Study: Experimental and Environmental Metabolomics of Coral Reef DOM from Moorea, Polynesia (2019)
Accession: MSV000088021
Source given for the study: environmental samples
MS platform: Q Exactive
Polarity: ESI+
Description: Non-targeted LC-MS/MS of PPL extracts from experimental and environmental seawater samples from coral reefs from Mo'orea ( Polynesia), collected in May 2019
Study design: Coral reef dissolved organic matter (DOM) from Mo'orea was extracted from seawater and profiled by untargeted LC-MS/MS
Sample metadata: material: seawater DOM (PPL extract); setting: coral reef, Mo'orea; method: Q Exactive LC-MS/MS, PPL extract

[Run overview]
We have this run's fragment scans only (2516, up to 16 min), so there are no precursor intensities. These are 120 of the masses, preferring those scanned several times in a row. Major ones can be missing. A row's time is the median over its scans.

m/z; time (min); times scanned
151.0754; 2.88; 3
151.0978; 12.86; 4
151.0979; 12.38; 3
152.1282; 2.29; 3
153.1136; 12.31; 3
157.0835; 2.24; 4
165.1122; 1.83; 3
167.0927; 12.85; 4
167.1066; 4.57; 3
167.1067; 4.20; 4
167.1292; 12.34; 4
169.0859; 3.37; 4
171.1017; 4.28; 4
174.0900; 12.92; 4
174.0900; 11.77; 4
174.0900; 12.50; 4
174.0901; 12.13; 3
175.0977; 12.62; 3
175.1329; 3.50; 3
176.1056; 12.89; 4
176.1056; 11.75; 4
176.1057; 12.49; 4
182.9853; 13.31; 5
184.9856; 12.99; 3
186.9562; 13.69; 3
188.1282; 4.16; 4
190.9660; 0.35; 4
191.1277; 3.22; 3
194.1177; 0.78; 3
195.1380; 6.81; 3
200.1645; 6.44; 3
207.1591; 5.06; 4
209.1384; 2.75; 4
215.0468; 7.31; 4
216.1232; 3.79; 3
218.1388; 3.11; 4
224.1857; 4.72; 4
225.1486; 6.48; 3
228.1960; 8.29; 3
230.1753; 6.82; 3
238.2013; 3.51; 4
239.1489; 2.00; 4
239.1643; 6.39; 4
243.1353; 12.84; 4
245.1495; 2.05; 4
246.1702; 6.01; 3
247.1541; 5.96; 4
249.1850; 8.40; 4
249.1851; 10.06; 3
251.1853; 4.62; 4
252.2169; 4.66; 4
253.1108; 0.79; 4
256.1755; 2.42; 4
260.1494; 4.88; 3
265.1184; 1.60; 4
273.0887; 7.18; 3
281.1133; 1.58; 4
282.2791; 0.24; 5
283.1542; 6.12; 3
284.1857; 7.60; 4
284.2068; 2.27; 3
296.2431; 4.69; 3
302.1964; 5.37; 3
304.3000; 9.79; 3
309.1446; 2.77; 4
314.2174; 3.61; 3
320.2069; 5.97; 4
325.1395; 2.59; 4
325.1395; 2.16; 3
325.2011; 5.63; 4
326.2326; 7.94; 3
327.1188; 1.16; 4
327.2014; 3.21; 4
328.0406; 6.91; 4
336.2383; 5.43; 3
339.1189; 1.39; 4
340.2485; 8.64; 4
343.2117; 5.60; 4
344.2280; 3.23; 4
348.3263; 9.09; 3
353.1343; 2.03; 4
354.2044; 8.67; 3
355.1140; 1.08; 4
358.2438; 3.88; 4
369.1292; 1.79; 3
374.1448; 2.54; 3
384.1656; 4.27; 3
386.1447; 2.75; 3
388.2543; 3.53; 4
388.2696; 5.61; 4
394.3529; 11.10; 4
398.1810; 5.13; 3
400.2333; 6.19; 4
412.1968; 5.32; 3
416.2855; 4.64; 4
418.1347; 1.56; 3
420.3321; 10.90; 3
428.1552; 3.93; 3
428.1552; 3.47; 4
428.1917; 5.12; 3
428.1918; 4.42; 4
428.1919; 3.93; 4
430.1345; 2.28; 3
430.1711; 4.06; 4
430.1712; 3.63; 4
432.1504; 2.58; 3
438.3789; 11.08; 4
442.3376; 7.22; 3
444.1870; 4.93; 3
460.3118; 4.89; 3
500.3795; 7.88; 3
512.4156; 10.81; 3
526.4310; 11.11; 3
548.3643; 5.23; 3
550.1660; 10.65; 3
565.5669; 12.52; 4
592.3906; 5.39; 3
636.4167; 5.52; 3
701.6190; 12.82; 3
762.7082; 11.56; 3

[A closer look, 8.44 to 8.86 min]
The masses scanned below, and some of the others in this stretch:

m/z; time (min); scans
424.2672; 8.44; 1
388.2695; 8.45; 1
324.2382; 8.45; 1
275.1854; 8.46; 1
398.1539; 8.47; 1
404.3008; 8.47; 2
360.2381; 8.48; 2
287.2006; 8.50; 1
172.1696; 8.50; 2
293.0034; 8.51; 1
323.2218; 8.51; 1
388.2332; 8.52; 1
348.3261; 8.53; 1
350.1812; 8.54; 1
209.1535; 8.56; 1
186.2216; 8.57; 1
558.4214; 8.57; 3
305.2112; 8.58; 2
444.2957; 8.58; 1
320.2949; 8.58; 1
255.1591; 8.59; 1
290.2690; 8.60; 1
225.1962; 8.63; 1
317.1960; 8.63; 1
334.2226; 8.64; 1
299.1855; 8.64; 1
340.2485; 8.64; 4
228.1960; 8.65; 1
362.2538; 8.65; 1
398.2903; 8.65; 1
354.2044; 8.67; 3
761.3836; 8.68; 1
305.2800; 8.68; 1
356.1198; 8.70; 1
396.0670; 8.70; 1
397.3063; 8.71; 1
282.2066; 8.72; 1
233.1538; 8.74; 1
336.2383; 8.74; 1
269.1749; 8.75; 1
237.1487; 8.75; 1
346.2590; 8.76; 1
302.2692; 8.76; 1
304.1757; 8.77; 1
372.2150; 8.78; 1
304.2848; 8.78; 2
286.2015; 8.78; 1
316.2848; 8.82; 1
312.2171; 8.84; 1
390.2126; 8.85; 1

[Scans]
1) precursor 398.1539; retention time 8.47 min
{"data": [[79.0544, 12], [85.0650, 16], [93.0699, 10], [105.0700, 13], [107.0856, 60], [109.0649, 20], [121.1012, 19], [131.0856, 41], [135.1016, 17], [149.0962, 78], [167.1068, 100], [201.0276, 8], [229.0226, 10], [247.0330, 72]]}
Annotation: Low-mass fragments fit 167.1068 C10H15O2+, 149.0962 C10H13O+, 135.1016 C6H15O3+, 131.0856 C10H11+, 121.1012 C9H13+, 109.0649 C7H9O+, 107.0856 C8H11+, 105.0700 C8H9+, 93.0699 C7H9+, 85.0650 C5H9O+, 79.0544 C6H7+. Formula: undetermined. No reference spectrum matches.

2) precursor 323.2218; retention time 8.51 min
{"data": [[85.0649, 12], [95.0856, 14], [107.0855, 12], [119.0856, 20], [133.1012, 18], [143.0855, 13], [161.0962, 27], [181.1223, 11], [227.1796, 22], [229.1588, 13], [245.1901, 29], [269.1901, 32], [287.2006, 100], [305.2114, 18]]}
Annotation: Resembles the [M+H-H2O]+ spectrum of aphidicolin (CC1(CO)C(O)CCC2(C)C1CCC1CC3CC12CCC3(O)CO, m/z 321.2424); the precursor differs by +O -CH2. That gives C19H31O4+. The formula is firmer than the structure.
Peak formulas, by exact mass:
- 95.0856: C7H11+
- 107.0855: C8H11+
- 119.0856: C9H11+
- 133.1012: C10H13+
- 143.0855: C11H11+
- 161.0962: C11H13O+
- 227.1796: C17H23+
- 229.1588: C16H21O+
- 269.1901: C19H25O+ loss of 3 H2O
- 287.2006: C19H27O2+ loss of 2 H2O
- 305.2114: C19H29O3+ loss of H2O

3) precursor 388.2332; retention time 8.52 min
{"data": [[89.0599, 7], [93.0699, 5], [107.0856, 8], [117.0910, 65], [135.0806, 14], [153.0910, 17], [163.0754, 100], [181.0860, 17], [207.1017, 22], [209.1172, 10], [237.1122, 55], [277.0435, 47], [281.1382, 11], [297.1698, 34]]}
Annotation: Mass differences fit C3H9NO2 to 297.1698. Low-mass fragments fit 135.0806 C9H11O+, 117.0910 C6H13O2+, 107.0856 C8H11+, 93.0699 C7H9+, 89.0599 C4H9O2+. Ranked ion formulas (unconfirmed): C19H34NO7+ 0.35. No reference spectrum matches.

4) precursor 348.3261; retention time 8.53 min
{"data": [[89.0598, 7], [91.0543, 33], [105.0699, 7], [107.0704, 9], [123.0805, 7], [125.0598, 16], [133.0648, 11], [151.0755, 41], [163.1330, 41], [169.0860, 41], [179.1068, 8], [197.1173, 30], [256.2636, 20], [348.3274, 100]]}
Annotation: Ion C23H42NO+, likely [M]+ of C23H42NO; structure open. Much of the strong signal is not assigned to this ion.

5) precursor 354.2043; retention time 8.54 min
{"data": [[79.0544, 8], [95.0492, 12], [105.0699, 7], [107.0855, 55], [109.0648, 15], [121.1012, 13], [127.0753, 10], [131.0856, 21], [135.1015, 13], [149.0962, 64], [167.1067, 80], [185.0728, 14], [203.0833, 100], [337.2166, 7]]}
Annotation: Ion C20H29NNaO3+, likely [M+Na]+ of C20H29NO3; structure open. Another ion of the same compound would help confirm this.
Peak formulas, by exact mass:
- 79.0544: C6H7+
- 95.0492: C6H7O+
- 105.0699: C8H9+
- 107.0855: C8H11+
- 109.0648: C7H9O+
- 121.1012: C9H13+
- 127.0753: C7H11O2+
- 131.0856: C10H11+
- 135.1015: C6H15O3+
- 149.0962: C10H13O+
- 167.1067: C10H15O2+

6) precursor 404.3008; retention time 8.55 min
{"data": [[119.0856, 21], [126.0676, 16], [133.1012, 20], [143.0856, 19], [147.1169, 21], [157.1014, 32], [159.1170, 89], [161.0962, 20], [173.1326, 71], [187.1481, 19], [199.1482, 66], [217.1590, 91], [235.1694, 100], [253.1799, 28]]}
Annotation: Ion C21H42NO6+, likely [M+NH4]+ of C21H38O6; structure open.
Peak formulas, by exact mass:
- 119.0856: C9H11+
- 133.1012: C10H13+
- 143.0856: C11H11+
- 147.1169: C11H15+
- 157.1014: C12H13+
- 159.1170: C12H15+
- 161.0962: C11H13O+
- 173.1326: C13H17+
- 187.1481: C14H19+
- 199.1482: C15H19+
- 217.1590: C15H21O+

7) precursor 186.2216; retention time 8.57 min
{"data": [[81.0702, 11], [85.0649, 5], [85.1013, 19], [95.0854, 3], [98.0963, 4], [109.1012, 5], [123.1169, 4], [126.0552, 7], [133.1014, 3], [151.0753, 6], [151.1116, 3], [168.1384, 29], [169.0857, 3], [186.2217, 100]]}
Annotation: Composition C12H28N+; not identified further.

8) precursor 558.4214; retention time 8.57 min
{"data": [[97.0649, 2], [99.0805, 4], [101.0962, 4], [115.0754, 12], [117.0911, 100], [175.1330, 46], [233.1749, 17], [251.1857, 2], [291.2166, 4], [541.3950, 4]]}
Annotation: Tentatively PPG (9), CC(O)COC(C)COC(C)COC(C)COC(C)COC(C)COC(C)COC(C)COC(C)CO (C27H56O10, [M+NH4]+). Likely class: Organooxygen compounds.
Structure candidates for C27H56O10 [M+NH4]+, most likely first:
- PPG (9), CC(O)COC(C)COC(C)COC(C)COC(C)COC(C)COC(C)COC(C)COC(C)CO (67%)
- something else (33%)
Peak formulas, by exact mass:
- 99.0805: C6H11O+
- 115.0754: C6H11O2+
- 117.0911: C6H13O2+
- 175.1330: C9H19O3+
- 233.1749: C12H25O4+
- 291.2166: C15H31O5+

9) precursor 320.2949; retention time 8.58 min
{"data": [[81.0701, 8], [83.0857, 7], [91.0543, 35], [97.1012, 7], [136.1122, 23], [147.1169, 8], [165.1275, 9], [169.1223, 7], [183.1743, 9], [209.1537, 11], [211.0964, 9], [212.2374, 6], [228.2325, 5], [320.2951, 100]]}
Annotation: Ion C21H38NO+, likely [M]+ of C21H38NO; structure open. Likely class: Benzene and substituted derivatives.
Structure candidates for C21H38NO [M]+, most likely first:
- benzyl-(2-hydroxydodecyl)-dimethylazanium, CCCCCCCCCCC(O)C[N+](C)(C)Cc1ccccc1 (9%)
- CCCCCCCCCCCC(O)[N+](C)(C)Cc1ccccc1 (in silico) (6%)
- something else (85%)
Peak formulas, by exact mass:
- 81.0701: C6H9+
- 83.0857: C6H11+
- 91.0543: C7H7+
- 97.1012: C7H13+
- 136.1122: C9H14N+
- 147.1169: C11H15+
- 165.1275: C11H17O+
- 183.1743: C12H23O+
- 212.2374: C14H30N+
- 228.2325: C14H30NO+ loss of C7H8
- 320.2951: precursor

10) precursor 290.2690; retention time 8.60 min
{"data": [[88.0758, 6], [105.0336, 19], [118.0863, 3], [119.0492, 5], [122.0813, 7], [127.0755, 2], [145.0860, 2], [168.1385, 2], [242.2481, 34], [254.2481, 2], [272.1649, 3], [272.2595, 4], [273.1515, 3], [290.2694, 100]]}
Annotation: Ion C16H36NO3+, likely [M+H]+ of C16H35NO3; structure open.
Peak formulas, by exact mass:
- 88.0758: C4H10NO+
- 118.0863: C5H12NO2+
- 122.0813: C4H12NO3+
- 127.0755: C7H11O2+
- 145.0860: C7H13O3+
- 242.2481: C15H32NO+ loss of CH4O2
- 254.2481: C16H32NO+ loss of 2 H2O
- 272.2595: C16H34NO2+ loss of H2O
- 290.2694: precursor

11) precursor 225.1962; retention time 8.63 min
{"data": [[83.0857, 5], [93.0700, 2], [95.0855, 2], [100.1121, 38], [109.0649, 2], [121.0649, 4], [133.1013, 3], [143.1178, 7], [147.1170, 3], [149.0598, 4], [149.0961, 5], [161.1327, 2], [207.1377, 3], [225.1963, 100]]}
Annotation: Tentatively Dicyclohexylurea, O=C(NC1CCCCC1)NC1CCCCC1 (C13H24N2O, [M+H]+).
Structure candidates for C13H24N2O [M+H]+, most likely first:
- Dicyclohexylurea, O=C(NC1CCCCC1)NC1CCCCC1 (70%)
- something else (30%)
Peak formulas, by exact mass:
- 83.0857: C6H11+
- 93.0700: C7H9+
- 95.0855: C7H11+
- 100.1121: C6H14N+
- 109.0649: C7H9O+
- 121.0649: C8H9O+
- 133.1013: C10H13+
- 143.1178: C7H15N2O+ loss of C6H10
- 147.1170: C11H15+
- 161.1327: C12H17+
- 225.1963: precursor

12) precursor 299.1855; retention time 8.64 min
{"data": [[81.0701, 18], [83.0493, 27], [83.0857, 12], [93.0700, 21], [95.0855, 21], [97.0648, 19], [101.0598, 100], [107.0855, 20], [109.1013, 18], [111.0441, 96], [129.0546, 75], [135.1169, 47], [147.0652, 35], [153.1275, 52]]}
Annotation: Composition C16H27O5+; not identified further.
Peak formulas, by exact mass:
- 81.0701: C6H9+
- 83.0493: C5H7O+
- 83.0857: C6H11+
- 93.0700: C7H9+
- 95.0855: C7H11+
- 97.0648: C6H9O+
- 101.0598: C5H9O2+
- 107.0855: C8H11+
- 109.1013: C8H13+
- 111.0441: C6H7O2+
- 129.0546: C6H9O3+
- 135.1169: C10H15+
- 147.0652: C6H11O4+
- 153.1275: C10H17O+

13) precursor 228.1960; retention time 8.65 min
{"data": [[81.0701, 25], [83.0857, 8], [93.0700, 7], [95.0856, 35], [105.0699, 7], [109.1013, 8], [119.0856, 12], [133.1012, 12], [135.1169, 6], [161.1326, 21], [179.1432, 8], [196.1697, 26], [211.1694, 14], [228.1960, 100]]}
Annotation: Composition C13H26NO2+; not identified further.
Peak formulas, by exact mass:
- 81.0701: C6H9+
- 83.0857: C6H11+
- 93.0700: C7H9+
- 95.0856: C7H11+
- 105.0699: C8H9+
- 109.1013: C8H13+
- 119.0856: C9H11+
- 133.1012: C10H13+
- 135.1169: C10H15+
- 161.1326: C12H17+
- 179.1432: C12H19O+
- 196.1697: C12H22NO+ loss of CH4O
- 211.1694: C13H23O2+ loss of NH3
- 228.1960: precursor

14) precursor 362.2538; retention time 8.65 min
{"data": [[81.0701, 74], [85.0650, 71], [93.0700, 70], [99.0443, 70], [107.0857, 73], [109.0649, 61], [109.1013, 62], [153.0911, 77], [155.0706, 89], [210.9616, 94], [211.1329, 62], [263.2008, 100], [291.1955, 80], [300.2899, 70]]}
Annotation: Tentative composition C18H36NO6+.
Peak formulas, by exact mass:
- 81.0701: C6H9+
- 85.0650: C5H9O+
- 93.0700: C7H9+
- 99.0443: C5H7O2+
- 107.0857: C8H11+
- 109.0649: C7H9O+
- 109.1013: C8H13+
- 153.0911: C9H13O2+
- 155.0706: C8H11O3+
- 263.2008: C17H27O2+
- 291.1955: C18H27O3+

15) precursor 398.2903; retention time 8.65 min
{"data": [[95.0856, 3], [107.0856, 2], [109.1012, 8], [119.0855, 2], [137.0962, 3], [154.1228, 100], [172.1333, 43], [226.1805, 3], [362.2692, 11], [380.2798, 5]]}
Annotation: Ion C22H40NO5+, likely [M+H]+ of C22H39NO5; structure open. Likely class: Fatty Acyls.
Structure candidates for C22H39NO5 [M+H]+, most likely first:
- O=C(O)CCCCCCCCCCCC(=O)NCC1(CC(=O)O)CCCCC1 (in silico) (10%)
- something else (90%)
Peak formulas, by exact mass:
- 109.1012: C8H13+
- 154.1228: C9H16NO+
- 172.1333: C9H18NO2+
- 362.2692: C22H36NO3+ loss of 2 H2O
- 380.2798: C22H38NO4+ loss of H2O

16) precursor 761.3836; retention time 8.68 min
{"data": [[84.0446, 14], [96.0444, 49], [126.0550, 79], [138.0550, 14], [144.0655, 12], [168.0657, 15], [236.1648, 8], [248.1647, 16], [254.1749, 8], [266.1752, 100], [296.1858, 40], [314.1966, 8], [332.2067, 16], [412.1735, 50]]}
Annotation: Low-mass fragments fit 168.0657 C8H10NO3+, 144.0655 C6H10NO3+, 138.0550 C7H8NO2+, 126.0550 C6H8NO2+, 96.0444 C5H6NO+, 84.0446 C4H6NO+. Formula: undetermined. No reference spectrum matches.

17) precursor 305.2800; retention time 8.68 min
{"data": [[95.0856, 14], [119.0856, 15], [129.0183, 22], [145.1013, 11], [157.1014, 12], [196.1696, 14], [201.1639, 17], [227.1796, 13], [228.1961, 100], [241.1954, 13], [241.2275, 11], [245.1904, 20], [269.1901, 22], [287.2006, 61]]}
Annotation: Tentative composition C16H37N2O3+. Another ion of the same compound would help confirm this.

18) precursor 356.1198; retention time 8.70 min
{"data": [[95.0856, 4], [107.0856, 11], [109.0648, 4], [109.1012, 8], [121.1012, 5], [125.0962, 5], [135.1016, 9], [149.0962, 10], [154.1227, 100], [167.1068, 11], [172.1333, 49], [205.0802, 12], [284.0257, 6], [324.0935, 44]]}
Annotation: Mass differences fit CH4O to 324.0935. Low-mass fragments fit 154.1227 C9H16NO+, 149.0962 C10H13O+, 135.1016 C6H15O3+, 109.1012 C8H13+, 107.0856 C8H11+. Formula: undetermined. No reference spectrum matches.

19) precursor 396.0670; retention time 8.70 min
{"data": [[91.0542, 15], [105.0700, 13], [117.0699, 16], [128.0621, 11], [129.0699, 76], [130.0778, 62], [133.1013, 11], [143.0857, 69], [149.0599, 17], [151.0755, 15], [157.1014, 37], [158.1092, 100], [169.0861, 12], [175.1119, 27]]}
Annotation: Low-mass fragments fit 169.0861 C9H13O3+, 157.1014 C12H13+, 151.0755 C9H11O2+, 143.0857 C11H11+, 133.1013 C10H13+, 129.0699 C10H9+, 117.0699 C9H9+, 105.0700 C8H9+, 91.0542 C7H7+. Ranked ion formulas (unconfirmed): C11H20NNaO11P+ 0.17; C18H19ClNO5S+ 0.14. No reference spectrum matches.

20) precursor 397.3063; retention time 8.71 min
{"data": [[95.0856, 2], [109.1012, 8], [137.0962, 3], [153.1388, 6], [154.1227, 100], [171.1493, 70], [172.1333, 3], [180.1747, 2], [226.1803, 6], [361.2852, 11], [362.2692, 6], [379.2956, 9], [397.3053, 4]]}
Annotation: Ion C22H41N2O4+, likely [M+H]+ of C22H40N2O4; structure open. Likely class: Fatty Acyls.
Structure candidates for C22H40N2O4 [M+H]+, most likely first:
- NC(=O)CC1(CNC(=O)CCCCCCCCCCCC(=O)O)CCCCC1 (in silico) (11%)
- something else (89%)
Peak formulas, by exact mass:
- 109.1012: C8H13+
- 153.1388: C9H17N2+
- 154.1227: C9H16NO+
- 171.1493: C9H19N2O+
- 226.1803: C13H24NO2+
- 361.2852: C22H37N2O2+ loss of 2 H2O
- 362.2692: C22H36NO3+ loss of H2O + NH3
- 379.2956: C22H39N2O3+ loss of H2O
- 397.3053: precursor

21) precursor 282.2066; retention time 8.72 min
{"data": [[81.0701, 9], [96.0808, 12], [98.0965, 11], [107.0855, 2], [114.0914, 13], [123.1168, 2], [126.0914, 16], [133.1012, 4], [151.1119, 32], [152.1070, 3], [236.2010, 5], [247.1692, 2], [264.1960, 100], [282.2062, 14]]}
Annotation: Composition C16H28NO3+; not identified further.
Peak formulas, by exact mass:
- 81.0701: C6H9+
- 96.0808: C6H10N+
- 98.0965: C6H12N+
- 114.0914: C6H12NO+
- 126.0914: C7H12NO+
- 133.1012: C10H13+
- 151.1119: C10H15O+
- 236.2010: C15H26NO+ loss of CH2O2
- 264.1960: C16H26NO2+ loss of H2O
- 282.2062: precursor

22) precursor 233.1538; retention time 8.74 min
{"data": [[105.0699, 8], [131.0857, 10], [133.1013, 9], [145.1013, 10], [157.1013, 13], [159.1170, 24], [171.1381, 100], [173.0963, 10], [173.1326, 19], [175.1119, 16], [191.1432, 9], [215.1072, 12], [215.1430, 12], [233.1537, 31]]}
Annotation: Composition C15H21O2+; not identified further.

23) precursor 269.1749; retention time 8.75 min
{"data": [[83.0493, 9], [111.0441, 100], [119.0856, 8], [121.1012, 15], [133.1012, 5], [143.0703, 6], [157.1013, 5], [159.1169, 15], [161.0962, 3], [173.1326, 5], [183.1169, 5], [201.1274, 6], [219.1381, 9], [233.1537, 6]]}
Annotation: Ion C15H25O4+, likely [M+H]+ of C15H24O4; structure open.
Peak formulas, by exact mass:
- 83.0493: C5H7O+
- 111.0441: C6H7O2+
- 119.0856: C9H11+
- 121.1012: C9H13+
- 133.1012: C10H13+
- 143.0703: C7H11O3+
- 157.1013: C12H13+
- 159.1169: C12H15+
- 173.1326: C13H17+
- 183.1169: C14H15+
- 201.1274: C14H17O+
- 219.1381: C14H19O2+
- 233.1537: C15H21O2+ loss of 2 H2O

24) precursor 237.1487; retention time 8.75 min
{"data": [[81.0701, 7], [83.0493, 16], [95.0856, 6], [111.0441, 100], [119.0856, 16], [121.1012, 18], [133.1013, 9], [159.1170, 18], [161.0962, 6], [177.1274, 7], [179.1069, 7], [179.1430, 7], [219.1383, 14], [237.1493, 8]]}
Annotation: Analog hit: 7-methylidene-10-oxo-4-propan-2-ylundec-5-enoic acid | C=C(C=CC(CCC(=O)O)C(C)C)CCC(C)=O | [M+H]+ | delta -16.0313 | -CH4. Ion C14H21O3+, neutral C14H20O3. The scaffold is a hypothesis.
Peak formulas, by exact mass:
- 81.0701: C6H9+
- 95.0856: C7H11+
- 111.0441: C6H7O2+
- 119.0856: C9H11+
- 121.1012: C9H13+
- 133.1013: C10H13+
- 159.1170: C12H15+ loss of C2H6O3
- 161.0962: C11H13O+ loss of C3H8O2
- 177.1274: C12H17O+ loss of C2H4O2
- 179.1069: C11H15O2+ loss of C3H6O
- 219.1383: C14H19O2+ loss of H2O
- 237.1493: precursor

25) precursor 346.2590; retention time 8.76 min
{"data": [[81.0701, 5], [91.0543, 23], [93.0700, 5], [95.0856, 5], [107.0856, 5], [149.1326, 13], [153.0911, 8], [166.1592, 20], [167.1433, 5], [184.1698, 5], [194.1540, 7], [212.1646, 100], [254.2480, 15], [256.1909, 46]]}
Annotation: Tentative composition C18H36NO5+.
Peak formulas, by exact mass:
- 81.0701: C6H9+
- 91.0543: C7H7+
- 93.0700: C7H9+
- 95.0856: C7H11+
- 107.0856: C8H11+
- 149.1326: C11H17+
- 153.0911: C9H13O2+
- 166.1592: C11H20N+
- 167.1433: C11H19O+
- 184.1698: C11H22NO+
- 212.1646: C12H22NO2+
- 254.2480: C16H32NO+ loss of C2H4O4
- 256.1909: C14H26NO3+ loss of C4H10O2

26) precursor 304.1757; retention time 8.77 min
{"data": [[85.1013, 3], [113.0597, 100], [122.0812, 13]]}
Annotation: Ion C14H26NO6+, likely [M+NH4]+ of C14H22O6; structure open. Likely class: Carboxylic acids and derivatives.
Structure candidates for C14H22O6 [M+NH4]+, most likely first:
- C=C(C)C(=O)OCCOCCOCCOC(=O)C(=C)C (42%)
- something else (58%)
Peak formulas, by exact mass:
- 113.0597: C6H9O2+

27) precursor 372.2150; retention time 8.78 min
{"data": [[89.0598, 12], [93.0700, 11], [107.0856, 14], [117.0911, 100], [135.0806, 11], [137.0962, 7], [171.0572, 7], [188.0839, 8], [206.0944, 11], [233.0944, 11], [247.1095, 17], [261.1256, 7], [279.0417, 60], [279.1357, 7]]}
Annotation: Low-mass fragments fit 137.0962 C9H13O+, 135.0806 C9H11O+, 117.0911 C6H13O2+, 107.0856 C8H11+, 93.0700 C7H9+, 89.0598 C4H9O2+. Formula: undetermined. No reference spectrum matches.

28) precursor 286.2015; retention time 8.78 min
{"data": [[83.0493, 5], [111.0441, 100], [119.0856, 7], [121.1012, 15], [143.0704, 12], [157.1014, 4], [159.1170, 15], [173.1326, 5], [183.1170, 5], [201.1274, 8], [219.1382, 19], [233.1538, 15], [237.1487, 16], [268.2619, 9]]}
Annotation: Appears at about the same time as scan 23, and the two masses fit one molecule, C15H24O4, as [M+H]+ there and [M+NH4]+ here. The ion is then C15H28NO4+.
Peak formulas, by exact mass:
- 83.0493: C5H7O+
- 111.0441: C6H7O2+
- 119.0856: C9H11+
- 121.1012: C9H13+
- 143.0704: C7H11O3+
- 157.1014: C12H13+
- 159.1170: C12H15+
- 173.1326: C13H17+
- 183.1170: C14H15+
- 201.1274: C14H17O+
- 219.1382: C14H19O2+
- 233.1538: C15H21O2+ loss of 2 H2O + NH3
- 237.1487: C14H21O3+

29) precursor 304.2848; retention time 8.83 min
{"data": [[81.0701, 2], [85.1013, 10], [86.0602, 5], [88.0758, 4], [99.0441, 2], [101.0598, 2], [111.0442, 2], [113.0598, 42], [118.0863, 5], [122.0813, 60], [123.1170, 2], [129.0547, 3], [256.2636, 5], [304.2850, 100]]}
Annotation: Tentative composition C17H38NO3+.
Peak formulas, by exact mass:
- 85.1013: C6H13+
- 86.0602: C4H8NO+
- 88.0758: C4H10NO+
- 113.0598: C6H9O2+
- 118.0863: C5H12NO2+
- 122.0813: C4H12NO3+
- 256.2636: C16H34NO+ loss of CH4O2
- 304.2850: precursor

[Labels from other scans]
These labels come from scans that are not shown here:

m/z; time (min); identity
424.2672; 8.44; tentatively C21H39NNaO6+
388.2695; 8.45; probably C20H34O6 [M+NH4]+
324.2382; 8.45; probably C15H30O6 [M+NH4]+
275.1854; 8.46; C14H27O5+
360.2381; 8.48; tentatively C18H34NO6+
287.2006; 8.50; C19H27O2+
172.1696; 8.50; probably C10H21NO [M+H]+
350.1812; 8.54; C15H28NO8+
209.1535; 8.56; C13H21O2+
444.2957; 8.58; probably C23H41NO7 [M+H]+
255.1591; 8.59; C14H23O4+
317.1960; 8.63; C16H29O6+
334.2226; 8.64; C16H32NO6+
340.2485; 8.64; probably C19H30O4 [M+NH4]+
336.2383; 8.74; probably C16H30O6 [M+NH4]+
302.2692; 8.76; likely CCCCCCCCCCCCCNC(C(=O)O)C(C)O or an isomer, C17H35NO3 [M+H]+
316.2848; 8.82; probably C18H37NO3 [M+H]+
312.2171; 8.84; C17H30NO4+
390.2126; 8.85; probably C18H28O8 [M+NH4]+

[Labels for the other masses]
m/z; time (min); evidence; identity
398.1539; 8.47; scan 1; unknown
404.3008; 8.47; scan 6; probably C21H38O6 [M+NH4]+
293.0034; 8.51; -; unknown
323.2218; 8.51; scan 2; C19H31O4+
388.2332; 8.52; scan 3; unknown
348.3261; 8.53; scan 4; probably C23H42NO [M]+ (the spectrum may be mixed)
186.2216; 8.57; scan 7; probably C12H28N+
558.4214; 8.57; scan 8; tentatively PPG (9), C27H56O10 [M+NH4]+, usually a lab contaminant
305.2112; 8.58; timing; probably [M+H-H2O]+ of the molecule that gives 340.2485 (C19H30O4)
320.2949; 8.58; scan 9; probably C21H38NO [M]+
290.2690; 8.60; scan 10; probably C16H35NO3 [M+H]+
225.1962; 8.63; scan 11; tentatively Dicyclohexylurea, C13H24N2O [M+H]+, usually a lab contaminant
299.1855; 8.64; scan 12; C16H27O5+
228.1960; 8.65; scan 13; C13H26NO2+
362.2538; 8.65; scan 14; tentatively C18H36NO6+
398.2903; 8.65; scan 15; probably C22H39NO5 [M+H]+
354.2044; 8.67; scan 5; probably C20H29NO3 [M+Na]+
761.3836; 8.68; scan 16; unknown
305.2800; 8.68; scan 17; tentatively C16H37N2O3+
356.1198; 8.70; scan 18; unknown
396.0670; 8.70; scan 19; unknown
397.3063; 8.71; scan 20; probably C22H40N2O4 [M+H]+
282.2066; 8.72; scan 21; C16H28NO3+
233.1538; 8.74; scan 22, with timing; probably [M+H-2H2O]+ of the molecule that gives 269.1749 (C15H24O4)
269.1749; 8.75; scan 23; probably C15H24O4 [M+H]+
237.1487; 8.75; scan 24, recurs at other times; probably C14H20O3 [M+H]+ (perhaps background, or a peak's tail)
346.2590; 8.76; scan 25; tentatively C18H36NO5+
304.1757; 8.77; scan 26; probably C14H22O6 [M+NH4]+
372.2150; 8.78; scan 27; unknown
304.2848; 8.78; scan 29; tentatively C17H38NO3+
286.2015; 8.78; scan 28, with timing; probably [M+NH4]+ of the molecule that gives 269.1749 (C15H24O4)

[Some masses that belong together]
- At 8.64 min, 2 masses probably come from one molecule, C19H30O4: 340.2485 [M+NH4]+ and 305.2112 [M+H-H2O]+.
- At 8.75 min, 3 masses probably come from one molecule, C15H24O4: 269.1749 [M+H]+, 286.2015 [M+NH4]+ and 233.1538 [M+H-2H2O]+.